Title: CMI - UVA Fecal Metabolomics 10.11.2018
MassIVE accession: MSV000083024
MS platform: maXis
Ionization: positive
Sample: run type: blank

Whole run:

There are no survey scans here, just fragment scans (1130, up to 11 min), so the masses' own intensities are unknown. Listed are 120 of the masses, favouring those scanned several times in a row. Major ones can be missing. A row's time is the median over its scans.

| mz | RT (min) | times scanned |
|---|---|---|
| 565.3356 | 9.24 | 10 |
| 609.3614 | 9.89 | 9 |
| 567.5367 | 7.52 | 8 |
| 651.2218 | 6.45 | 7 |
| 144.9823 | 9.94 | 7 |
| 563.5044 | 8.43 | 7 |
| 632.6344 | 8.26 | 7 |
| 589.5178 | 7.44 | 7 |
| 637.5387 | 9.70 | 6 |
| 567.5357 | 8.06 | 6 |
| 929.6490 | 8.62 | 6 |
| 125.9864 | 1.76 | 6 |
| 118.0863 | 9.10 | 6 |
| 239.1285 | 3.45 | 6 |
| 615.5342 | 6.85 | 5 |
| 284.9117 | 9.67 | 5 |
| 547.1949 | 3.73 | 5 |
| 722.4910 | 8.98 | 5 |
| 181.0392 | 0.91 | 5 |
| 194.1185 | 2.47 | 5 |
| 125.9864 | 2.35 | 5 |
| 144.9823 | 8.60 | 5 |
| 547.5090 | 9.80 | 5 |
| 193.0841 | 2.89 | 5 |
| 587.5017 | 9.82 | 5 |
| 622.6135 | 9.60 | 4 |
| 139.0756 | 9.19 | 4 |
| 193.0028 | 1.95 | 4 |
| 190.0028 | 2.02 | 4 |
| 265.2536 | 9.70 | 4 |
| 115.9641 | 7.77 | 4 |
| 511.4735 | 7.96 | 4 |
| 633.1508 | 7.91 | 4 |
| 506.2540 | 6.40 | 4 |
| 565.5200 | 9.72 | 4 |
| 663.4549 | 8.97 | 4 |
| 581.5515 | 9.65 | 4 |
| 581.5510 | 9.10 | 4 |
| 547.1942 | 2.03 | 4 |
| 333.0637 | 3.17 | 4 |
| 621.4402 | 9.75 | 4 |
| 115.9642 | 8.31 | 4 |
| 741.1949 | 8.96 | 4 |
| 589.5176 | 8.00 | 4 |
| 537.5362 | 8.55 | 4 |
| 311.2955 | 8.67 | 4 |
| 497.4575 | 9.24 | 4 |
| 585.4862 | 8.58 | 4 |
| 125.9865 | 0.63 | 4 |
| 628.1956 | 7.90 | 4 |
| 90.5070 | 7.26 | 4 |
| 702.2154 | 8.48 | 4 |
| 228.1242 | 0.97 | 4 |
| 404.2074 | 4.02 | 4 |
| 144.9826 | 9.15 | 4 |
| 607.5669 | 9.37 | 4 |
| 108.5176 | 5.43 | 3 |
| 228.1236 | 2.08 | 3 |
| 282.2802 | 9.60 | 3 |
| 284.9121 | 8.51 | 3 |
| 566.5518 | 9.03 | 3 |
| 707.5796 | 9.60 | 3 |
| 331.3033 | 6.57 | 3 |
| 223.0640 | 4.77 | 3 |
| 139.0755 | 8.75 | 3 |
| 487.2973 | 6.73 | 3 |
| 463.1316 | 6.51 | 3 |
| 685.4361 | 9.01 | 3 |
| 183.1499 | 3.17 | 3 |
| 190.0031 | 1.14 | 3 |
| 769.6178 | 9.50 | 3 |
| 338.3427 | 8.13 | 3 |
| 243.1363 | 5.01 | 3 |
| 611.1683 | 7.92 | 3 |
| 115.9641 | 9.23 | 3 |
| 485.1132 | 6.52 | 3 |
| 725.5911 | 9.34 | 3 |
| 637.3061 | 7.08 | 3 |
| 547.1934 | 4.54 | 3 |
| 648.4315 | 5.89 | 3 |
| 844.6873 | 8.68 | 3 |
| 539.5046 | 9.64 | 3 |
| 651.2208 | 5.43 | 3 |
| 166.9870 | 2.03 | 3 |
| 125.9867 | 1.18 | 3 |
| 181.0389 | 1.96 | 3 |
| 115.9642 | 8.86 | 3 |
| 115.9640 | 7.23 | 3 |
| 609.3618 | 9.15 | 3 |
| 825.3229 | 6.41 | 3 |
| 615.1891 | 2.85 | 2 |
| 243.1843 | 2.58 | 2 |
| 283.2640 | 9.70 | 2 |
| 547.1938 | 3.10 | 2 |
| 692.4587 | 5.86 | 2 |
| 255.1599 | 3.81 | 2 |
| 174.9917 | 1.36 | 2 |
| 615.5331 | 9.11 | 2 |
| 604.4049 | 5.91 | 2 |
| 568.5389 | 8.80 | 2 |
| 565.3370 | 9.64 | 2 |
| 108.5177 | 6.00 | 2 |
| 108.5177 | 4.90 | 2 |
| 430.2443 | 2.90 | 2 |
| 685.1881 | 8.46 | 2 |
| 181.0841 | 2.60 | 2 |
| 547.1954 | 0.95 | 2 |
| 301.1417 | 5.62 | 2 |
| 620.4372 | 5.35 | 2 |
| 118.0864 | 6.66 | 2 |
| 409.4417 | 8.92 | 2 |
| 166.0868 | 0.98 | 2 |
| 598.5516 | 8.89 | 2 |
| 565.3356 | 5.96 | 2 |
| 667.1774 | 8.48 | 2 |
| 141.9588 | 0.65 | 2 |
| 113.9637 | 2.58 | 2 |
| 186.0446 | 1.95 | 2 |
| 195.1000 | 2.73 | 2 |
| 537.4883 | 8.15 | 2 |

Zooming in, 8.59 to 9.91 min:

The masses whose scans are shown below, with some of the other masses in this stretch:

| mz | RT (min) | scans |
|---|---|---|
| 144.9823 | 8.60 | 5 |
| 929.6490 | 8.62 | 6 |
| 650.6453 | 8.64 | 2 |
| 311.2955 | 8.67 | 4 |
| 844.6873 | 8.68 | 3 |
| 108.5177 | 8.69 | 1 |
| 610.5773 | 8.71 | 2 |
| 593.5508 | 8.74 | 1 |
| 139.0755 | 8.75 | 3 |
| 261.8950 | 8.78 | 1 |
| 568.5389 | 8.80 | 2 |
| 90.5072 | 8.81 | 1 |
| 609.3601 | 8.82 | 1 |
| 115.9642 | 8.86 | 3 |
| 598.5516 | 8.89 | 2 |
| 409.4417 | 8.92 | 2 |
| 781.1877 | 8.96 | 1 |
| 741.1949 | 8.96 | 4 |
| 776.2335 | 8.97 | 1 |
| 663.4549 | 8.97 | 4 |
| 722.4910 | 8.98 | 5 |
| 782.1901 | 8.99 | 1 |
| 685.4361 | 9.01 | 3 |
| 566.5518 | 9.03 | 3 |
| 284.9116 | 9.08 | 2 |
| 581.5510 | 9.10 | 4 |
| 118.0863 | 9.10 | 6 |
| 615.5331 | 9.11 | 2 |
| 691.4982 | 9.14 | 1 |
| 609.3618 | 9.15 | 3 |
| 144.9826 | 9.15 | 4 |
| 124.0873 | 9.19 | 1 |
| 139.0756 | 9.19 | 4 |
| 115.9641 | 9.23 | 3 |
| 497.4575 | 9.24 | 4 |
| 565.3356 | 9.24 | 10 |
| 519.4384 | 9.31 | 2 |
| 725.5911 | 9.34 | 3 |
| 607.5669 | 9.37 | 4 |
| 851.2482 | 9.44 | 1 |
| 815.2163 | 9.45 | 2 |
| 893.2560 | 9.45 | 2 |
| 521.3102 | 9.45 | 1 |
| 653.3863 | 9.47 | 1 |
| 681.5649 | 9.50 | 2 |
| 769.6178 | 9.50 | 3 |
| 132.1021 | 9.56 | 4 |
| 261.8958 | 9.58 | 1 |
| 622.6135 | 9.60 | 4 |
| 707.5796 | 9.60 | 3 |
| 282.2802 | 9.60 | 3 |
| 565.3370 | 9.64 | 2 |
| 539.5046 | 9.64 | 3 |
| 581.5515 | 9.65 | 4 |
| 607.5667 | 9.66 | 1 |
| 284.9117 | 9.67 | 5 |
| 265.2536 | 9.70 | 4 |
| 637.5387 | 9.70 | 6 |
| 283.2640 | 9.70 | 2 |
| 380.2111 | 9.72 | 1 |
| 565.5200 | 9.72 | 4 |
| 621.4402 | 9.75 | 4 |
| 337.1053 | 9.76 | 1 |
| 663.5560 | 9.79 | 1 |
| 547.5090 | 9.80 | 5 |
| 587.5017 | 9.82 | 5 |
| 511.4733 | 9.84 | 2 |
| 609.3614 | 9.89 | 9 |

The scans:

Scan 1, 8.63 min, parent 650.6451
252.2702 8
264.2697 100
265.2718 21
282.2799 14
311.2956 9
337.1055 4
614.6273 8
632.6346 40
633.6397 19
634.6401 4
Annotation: The fragments point to ceramide: Cer 18:1;O2/24:0, C42H83NO3, [M+H]+.
Peak formulas, by exact mass: 632.6346 C42H82NO2+ (H2O lost); 614.6273 C42H80NO+ (2 H2O lost); 311.2956 C20H39O2+; 282.2799 C18H36NO+; 264.2697 C18H34N+; 252.2702 C17H34N+

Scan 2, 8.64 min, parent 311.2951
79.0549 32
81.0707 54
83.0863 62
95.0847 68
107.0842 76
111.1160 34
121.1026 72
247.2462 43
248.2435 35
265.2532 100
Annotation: Composition C20H39O2+; not identified further.
Peak formulas, by exact mass: 265.2532 C18H33O+ (C2H6O lost); 121.1026 C9H13+; 111.1160 C8H15+; 95.0847 C7H11+; 83.0863 C6H11+; 81.0707 C6H9+; 79.0549 C6H7+

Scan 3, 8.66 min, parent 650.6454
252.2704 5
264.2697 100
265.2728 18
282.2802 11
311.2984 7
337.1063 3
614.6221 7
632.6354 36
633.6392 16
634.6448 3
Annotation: [M+H]+ of Cer 18:1;O2/24:0, C42H83NO3 (rule-based lipid annotation).
Peak formulas, by exact mass: 632.6354 C42H82NO2+ (H2O lost); 614.6221 C42H80NO+ (2 H2O lost); 282.2802 C18H36NO+; 264.2697 C18H34N+; 252.2704 C17H34N+

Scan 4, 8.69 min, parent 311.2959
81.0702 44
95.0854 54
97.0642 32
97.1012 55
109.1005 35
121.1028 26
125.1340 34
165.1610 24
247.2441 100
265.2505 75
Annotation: Composition C20H39O2+; not identified further. Likely class: Fatty Acyls. May be an in-source fragment.
Peak formulas, by exact mass: 247.2441 C18H31+; 109.1005 C8H13+; 97.1012 C7H13+; 97.0642 C6H9O+; 95.0854 C7H11+; 81.0702 C6H9+

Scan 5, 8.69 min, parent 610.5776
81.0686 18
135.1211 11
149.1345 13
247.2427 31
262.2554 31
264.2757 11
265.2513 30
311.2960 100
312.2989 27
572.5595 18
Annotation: Composition C38H76NO4+; not identified further.
Peak formulas, by exact mass: 572.5595 C35H74NO4+ (C3H2 lost); 311.2960 C20H39O2+; 265.2513 C18H33O+; 262.2554 C18H32N+; 247.2427 C18H31+

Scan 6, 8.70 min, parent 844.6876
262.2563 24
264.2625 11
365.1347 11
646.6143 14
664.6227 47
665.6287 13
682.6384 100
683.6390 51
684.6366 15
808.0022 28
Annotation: C48H94NO10+; most likely C48H93NO10 as [M+H]+. No structure assigned.
Peak formulas, by exact mass: 683.6390 C46H83O3+; 682.6384 C42H84NO5+ (C6H10O5 lost); 664.6227 C42H82NO4+ (C6H12O6 lost); 646.6143 C42H80NO3+ (C6H14O7 lost)

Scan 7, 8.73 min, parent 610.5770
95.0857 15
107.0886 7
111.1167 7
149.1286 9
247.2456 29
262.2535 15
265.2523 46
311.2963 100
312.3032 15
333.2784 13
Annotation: C38H76NO4+; most likely C38H72O4 as [M+NH4]+. No structure assigned. Likely class: Fatty Acyls.
Possible structures for C38H72O4 [M+NH4]+ (probability): ethyl 12-[(Z)-octadec-9-enoyl]oxyoctadecanoate, CCCCCCCCC=CCCCCCCCC(=O)OC(CCCCCC)CCCCCCCCCCC(=O)OCC: 0.38; 2-[(Z)-octadec-9-enoyl]oxyethyl octadecanoate, CCCCCCCCC=CCCCCCCCC(=O)OCCOC(=O)CCCCCCCCCCCCCCCCC: 0.07; not listed: 0.55
Peak formulas, by exact mass: 333.2784 C22H37O2+; 311.2963 C20H39O2+; 265.2523 C18H33O+; 262.2535 C18H32N+; 111.1167 C8H15+; 95.0857 C7H11+

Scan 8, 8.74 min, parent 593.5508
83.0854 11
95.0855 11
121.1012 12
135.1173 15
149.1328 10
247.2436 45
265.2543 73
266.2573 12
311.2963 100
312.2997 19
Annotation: Composition C38H73O4+; not identified further. Likely class: Fatty Acyls.
Peak formulas, by exact mass: 311.2963 C20H39O2+; 265.2543 C18H33O+; 247.2436 C18H31+; 149.1328 C11H17+; 135.1173 C10H15+; 121.1012 C9H13+; 95.0855 C7H11+; 83.0854 C6H11+

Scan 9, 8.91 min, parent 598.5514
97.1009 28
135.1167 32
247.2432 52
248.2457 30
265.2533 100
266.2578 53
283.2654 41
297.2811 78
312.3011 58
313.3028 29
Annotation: Ion formula probably C37H73O5+. The selected precursor is its M+1 isotope peak.

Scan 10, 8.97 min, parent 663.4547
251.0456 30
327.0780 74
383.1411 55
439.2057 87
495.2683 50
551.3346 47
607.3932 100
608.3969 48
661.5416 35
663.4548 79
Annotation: C42H63O4P, [M+H]+: Tris(2,4-di-tert-butylphenyl)phosphate or an isomer (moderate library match). CC(C)(C)c1ccc(OP(=O)(Oc2ccc(C(C)(C)C)cc2C(C)(C)C)Oc2ccc(C(C)(C)C)cc2C(C)(C)C)c(C(C)(C)C)c1. Class: Organic phosphoric acids and derivatives.
Peak formulas, by exact mass: 663.4548 C42H64O4P+ precursor; 607.3932 C38H56O4P+ (C4H8 lost); 495.2683 C30H40O4P+ (C12H24 lost); 439.2057 C26H32O4P+; 383.1411 C22H24O4P+; 327.0780 C18H16O4P+

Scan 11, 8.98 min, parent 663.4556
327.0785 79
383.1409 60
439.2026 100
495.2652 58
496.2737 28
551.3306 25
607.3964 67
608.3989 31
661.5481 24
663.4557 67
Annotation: Tentative: Tris(2,4-di-tert-butylphenyl)phosphate (C42H63O4P, [M+H]+), CC(C)(C)c1ccc(OP(=O)(Oc2ccc(C(C)(C)C)cc2C(C)(C)C)Oc2ccc(C(C)(C)C)cc2C(C)(C)C)c(C(C)(C)C)c1, or a close isomer. Belongs to Organic acids and derivatives > Organic phosphoric acids and derivatives.
Peak formulas, by exact mass: 663.4557 C42H64O4P+ precursor; 607.3964 C38H56O4P+ (C4H8 lost); 551.3306 C34H48O4P+ (C8H16 lost); 496.2737 C30H41O4P+•; 495.2652 C30H40O4P+ (C12H24 lost); 439.2026 C26H32O4P+; 383.1409 C22H24O4P+

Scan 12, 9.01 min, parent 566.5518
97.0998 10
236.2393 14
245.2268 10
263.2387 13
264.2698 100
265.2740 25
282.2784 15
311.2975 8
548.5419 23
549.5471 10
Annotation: Lipid: Cer 18:1;O2/18:0 (C36H71NO3, [M+H]+).
Peak formulas, by exact mass: 548.5419 C36H70NO2+ (H2O lost); 282.2784 C18H36NO+; 264.2698 C18H34N+; 263.2387 C18H31O+; 245.2268 C18H29+; 236.2393 C16H30N+

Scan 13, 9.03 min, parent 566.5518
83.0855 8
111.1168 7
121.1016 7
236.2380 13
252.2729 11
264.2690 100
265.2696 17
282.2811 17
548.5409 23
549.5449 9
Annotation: Fragments are those of a ceramide. Mass fits Cer 18:1;O2/18:0, C36H71NO3, as [M+H]+.
Peak formulas, by exact mass: 548.5409 C36H70NO2+ (H2O lost); 282.2811 C18H36NO+; 264.2690 C18H34N+; 236.2380 C16H30N+; 121.1016 C9H13+; 111.1168 C8H15+; 83.0855 C6H11+

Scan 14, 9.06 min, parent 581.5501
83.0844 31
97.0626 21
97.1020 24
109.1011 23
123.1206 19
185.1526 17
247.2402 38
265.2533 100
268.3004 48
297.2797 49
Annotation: Ion formula probably C37H73O4+.
Peak formulas, by exact mass: 297.2797 C19H37O2+; 265.2533 C18H33O+; 185.1526 C11H21O2+; 109.1011 C8H13+; 97.1020 C7H13+; 83.0844 C6H11+

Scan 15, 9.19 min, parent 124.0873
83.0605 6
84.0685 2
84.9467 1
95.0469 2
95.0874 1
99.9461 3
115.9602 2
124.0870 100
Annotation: Composition C6H10N3+; not identified further.
Peak formulas, by exact mass: 124.0870 C6H10N3+ precursor; 95.0469 C4H5N3+•; 83.0605 C4H7N2+ (C2H3N lost)

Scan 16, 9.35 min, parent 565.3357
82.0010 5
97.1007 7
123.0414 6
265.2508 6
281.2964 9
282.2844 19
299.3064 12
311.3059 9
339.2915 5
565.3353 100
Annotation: Low-mass fragments fit 97.1007 C7H13+. No formula scored well. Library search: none.

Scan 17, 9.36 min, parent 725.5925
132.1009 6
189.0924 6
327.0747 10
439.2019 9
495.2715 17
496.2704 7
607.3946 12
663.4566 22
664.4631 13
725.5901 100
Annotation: No formula scored well. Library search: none.

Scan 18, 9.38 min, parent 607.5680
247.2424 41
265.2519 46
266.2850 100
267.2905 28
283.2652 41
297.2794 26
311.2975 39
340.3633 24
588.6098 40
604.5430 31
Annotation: Ion formula probably C39H75O4+.

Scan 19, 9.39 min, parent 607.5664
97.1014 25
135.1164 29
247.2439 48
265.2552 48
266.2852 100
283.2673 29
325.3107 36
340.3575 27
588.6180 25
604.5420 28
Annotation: Ion formula probably C39H75O4+.

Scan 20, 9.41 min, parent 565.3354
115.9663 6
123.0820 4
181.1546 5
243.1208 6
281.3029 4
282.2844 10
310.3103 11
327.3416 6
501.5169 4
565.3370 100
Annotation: No formula scored well. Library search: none.

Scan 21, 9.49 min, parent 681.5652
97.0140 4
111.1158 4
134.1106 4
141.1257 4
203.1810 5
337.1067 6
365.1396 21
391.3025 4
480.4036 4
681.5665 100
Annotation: Low-mass fragments fit 111.1158 C8H15+. No formula scored well. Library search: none.

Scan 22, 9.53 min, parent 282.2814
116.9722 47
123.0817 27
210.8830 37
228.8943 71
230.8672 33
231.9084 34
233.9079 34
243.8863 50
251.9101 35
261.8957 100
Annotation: Ion formula probably C18H36NO+. This scan alone may not settle the call. Some main peaks are unassigned, so the spectrum may be mixed.

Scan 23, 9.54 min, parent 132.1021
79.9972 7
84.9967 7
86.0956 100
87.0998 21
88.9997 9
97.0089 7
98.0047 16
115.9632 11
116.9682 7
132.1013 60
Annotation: [M+H]+ of C6H13NO2; a weak lead is Leucine, CC(C)CC(N)C(=O)O or something close to it. Likely class: Carboxylic acids and derivatives.
Peak formulas, by exact mass: 132.1013 C6H14NO2+ precursor; 86.0956 C5H12N+ (CH2O2 lost)

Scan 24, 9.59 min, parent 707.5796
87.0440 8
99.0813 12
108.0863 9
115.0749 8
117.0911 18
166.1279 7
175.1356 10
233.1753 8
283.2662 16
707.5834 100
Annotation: Low-mass fragments fit 99.0813 C6H11O+, 87.0440 C4H7O2+. No formula scored well. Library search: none.

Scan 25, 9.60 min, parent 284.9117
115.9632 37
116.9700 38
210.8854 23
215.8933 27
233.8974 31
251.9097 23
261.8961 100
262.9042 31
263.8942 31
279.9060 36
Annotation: Reads as inorganic or metal-containing ion. This scan alone may not settle the call.

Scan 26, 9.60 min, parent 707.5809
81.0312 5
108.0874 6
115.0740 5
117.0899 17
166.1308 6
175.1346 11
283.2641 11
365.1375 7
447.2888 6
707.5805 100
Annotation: No formula scored well. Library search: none.

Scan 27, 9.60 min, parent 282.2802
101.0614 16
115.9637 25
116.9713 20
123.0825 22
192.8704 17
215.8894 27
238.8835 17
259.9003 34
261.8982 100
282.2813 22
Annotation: Ion formula probably C18H36NO+. Some main peaks are unassigned, so the spectrum may be mixed.

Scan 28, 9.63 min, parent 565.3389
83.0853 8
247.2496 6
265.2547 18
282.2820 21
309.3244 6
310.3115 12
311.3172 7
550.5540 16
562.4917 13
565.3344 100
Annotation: Low-mass fragments fit 83.0853 C6H11+. No formula scored well. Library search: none.

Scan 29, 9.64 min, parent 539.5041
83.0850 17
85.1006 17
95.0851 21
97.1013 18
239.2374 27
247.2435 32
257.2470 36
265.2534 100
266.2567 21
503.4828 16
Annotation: Composition C34H67O4+; not identified further. Likely class: Fatty Acyls.
Peak formulas, by exact mass: 503.4828 C34H63O2+ (2 H2O lost); 265.2534 C18H33O+; 257.2470 C16H33O2+; 247.2435 C18H31+; 239.2374 C16H31O+; 97.1013 C7H13+; 95.0851 C7H11+; 85.1006 C6H13+; 83.0850 C6H11+

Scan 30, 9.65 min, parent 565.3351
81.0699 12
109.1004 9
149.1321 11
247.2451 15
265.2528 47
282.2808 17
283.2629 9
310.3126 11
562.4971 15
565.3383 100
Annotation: Low-mass fragments fit 81.0699 C6H9+. No formula scored well. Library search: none.

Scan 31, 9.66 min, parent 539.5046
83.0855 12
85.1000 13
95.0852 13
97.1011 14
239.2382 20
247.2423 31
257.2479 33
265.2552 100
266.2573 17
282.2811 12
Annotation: Composition C34H67O4+; not identified further. Likely class: Fatty Acyls.
Peak formulas, by exact mass: 257.2479 C16H33O2+; 247.2423 C18H31+; 239.2382 C16H31O+; 97.1011 C7H13+; 95.0852 C7H11+; 83.0855 C6H11+

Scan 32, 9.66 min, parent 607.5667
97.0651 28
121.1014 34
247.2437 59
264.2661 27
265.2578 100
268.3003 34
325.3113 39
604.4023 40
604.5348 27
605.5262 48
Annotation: Ion formula probably C39H75O4+. Some main peaks are unassigned, so the spectrum may be mixed.

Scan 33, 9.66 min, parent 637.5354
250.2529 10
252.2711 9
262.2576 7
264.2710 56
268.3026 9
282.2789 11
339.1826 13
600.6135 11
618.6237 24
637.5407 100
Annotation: No formula scored well. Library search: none.

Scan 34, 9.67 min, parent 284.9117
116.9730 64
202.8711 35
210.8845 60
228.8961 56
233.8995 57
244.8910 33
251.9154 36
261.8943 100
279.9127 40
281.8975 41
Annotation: Reads as inorganic or metal-containing ion. This scan alone may not settle the call.

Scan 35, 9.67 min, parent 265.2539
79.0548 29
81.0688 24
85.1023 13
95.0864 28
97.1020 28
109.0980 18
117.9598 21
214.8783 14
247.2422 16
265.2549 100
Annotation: Composition C18H33O+; not identified further. May be an in-source fragment.

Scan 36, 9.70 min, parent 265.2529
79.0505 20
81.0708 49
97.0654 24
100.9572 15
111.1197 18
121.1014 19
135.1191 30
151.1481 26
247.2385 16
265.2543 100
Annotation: Composition C18H33O+; not identified further. May be an in-source fragment.

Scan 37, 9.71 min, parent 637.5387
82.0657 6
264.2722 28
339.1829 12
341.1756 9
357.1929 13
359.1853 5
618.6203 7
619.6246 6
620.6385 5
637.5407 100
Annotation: Low-mass fragments fit 82.0657 C5H8N+. No formula scored well. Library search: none.

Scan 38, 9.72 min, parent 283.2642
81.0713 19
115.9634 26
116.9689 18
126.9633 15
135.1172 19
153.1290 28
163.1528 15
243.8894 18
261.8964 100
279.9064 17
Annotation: Ion formula probably C18H35O2+. May be an in-source fragment. Some main peaks are unassigned, so the spectrum may be mixed.

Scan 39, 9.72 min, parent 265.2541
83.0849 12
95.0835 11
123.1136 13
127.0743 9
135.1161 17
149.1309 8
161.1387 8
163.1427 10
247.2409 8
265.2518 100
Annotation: Composition C18H33O+; not identified further. May be an in-source fragment.

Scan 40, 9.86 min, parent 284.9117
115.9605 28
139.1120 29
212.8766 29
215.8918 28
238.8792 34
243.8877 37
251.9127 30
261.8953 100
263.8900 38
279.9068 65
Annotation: Reads as inorganic or metal-containing ion. This scan alone may not settle the call.

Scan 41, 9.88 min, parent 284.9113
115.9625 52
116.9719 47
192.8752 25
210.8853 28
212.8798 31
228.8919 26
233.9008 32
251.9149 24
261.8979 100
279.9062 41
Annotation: Reads as inorganic or metal-containing ion. This scan alone may not settle the call.

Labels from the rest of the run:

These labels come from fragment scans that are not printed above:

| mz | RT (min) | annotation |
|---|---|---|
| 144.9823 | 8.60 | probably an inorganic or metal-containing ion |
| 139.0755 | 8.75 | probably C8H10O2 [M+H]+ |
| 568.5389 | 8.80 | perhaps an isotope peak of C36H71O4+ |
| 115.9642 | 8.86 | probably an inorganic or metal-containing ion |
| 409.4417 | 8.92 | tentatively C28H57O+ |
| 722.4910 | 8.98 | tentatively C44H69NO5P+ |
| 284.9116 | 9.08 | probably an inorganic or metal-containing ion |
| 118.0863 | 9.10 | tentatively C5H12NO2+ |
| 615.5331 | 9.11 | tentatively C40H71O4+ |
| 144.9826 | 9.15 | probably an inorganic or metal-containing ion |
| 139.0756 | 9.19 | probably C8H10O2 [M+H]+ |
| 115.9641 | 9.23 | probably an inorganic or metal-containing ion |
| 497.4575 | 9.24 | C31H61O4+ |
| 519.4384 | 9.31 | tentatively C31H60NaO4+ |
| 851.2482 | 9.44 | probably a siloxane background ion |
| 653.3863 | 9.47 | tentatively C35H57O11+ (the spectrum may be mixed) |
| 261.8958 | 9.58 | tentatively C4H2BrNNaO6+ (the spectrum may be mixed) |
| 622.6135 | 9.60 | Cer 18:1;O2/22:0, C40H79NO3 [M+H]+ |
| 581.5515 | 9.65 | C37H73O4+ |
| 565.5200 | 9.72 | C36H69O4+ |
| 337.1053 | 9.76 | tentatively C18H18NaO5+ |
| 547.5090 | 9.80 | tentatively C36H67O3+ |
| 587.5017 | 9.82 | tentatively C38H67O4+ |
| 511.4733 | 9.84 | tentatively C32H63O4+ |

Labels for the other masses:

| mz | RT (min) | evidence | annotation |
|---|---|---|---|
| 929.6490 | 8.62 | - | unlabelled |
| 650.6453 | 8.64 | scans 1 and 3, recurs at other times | Cer 18:1;O2/24:0, C42H83NO3 [M+H]+ (perhaps background, or a peak's tail) |
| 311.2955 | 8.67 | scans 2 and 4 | C20H39O2+ |
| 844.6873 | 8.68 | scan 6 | probably C48H93NO10 [M+H]+ |
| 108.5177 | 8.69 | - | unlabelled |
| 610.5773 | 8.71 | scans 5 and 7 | probably C38H72O4 [M+NH4]+ |
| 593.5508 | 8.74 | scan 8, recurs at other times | C38H73O4+ (perhaps background, or a peak's tail) |
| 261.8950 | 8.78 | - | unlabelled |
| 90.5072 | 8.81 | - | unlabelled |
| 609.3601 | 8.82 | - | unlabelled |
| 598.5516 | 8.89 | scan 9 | perhaps an isotope peak of C37H73O5+ |
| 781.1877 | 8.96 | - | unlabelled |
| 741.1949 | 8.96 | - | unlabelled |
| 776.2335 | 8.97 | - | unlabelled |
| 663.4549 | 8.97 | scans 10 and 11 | tentatively Tris(2,4-di-tert-butylphenyl)phosphate or an isomer, C42H63O4P [M+H]+, usually a lab contaminant |
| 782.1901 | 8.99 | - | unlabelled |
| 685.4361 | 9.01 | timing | probably [M+Na]+ of the molecule that gives 663.4549 (tentatively Tris(2,4-di-tert-butylphenyl)phosphate or an isomer), usually a lab contaminant |
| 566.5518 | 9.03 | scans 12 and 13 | Cer 18:1;O2/18:0, C36H71NO3 [M+H]+ |
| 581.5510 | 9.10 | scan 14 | tentatively C37H73O4+ |
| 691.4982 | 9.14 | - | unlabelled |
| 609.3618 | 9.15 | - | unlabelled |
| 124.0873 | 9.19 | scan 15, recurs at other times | C6H10N3+ (perhaps background, or a peak's tail) |
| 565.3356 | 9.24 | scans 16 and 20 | unlabelled |
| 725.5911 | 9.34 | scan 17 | unlabelled |
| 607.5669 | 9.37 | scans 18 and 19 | tentatively C39H75O4+ |
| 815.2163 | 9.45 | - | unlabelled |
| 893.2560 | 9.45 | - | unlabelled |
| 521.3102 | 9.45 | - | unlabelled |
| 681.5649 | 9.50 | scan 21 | unlabelled |
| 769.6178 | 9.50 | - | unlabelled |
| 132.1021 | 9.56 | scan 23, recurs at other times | tentatively Leucine or an isomer, C6H13NO2 [M+H]+ (perhaps background, or a peak's tail) |
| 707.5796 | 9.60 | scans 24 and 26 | unlabelled |
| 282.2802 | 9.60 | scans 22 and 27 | tentatively C18H36NO+ (the spectrum may be mixed) |
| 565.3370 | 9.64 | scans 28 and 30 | unlabelled |
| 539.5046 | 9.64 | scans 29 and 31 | C34H67O4+ |
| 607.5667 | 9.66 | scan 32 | tentatively C39H75O4+ (the spectrum may be mixed) |
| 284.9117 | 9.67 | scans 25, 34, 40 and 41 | probably an inorganic or metal-containing ion |
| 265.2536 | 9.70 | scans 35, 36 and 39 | probably C18H33O+ |
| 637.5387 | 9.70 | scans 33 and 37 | unlabelled |
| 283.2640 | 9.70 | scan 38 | tentatively C18H35O2+ (the spectrum may be mixed) |
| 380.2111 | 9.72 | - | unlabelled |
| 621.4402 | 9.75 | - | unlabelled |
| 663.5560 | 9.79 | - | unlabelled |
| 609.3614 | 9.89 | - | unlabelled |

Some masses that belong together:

- At 8.97 min, 2 masses probably come from one molecule, tentatively Tris(2,4-di-tert-butylphenyl)phosphate or an isomer (C42H63O4P), usually a lab contaminant: 663.4549 [M+H]+ and 685.4361 [M+Na]+.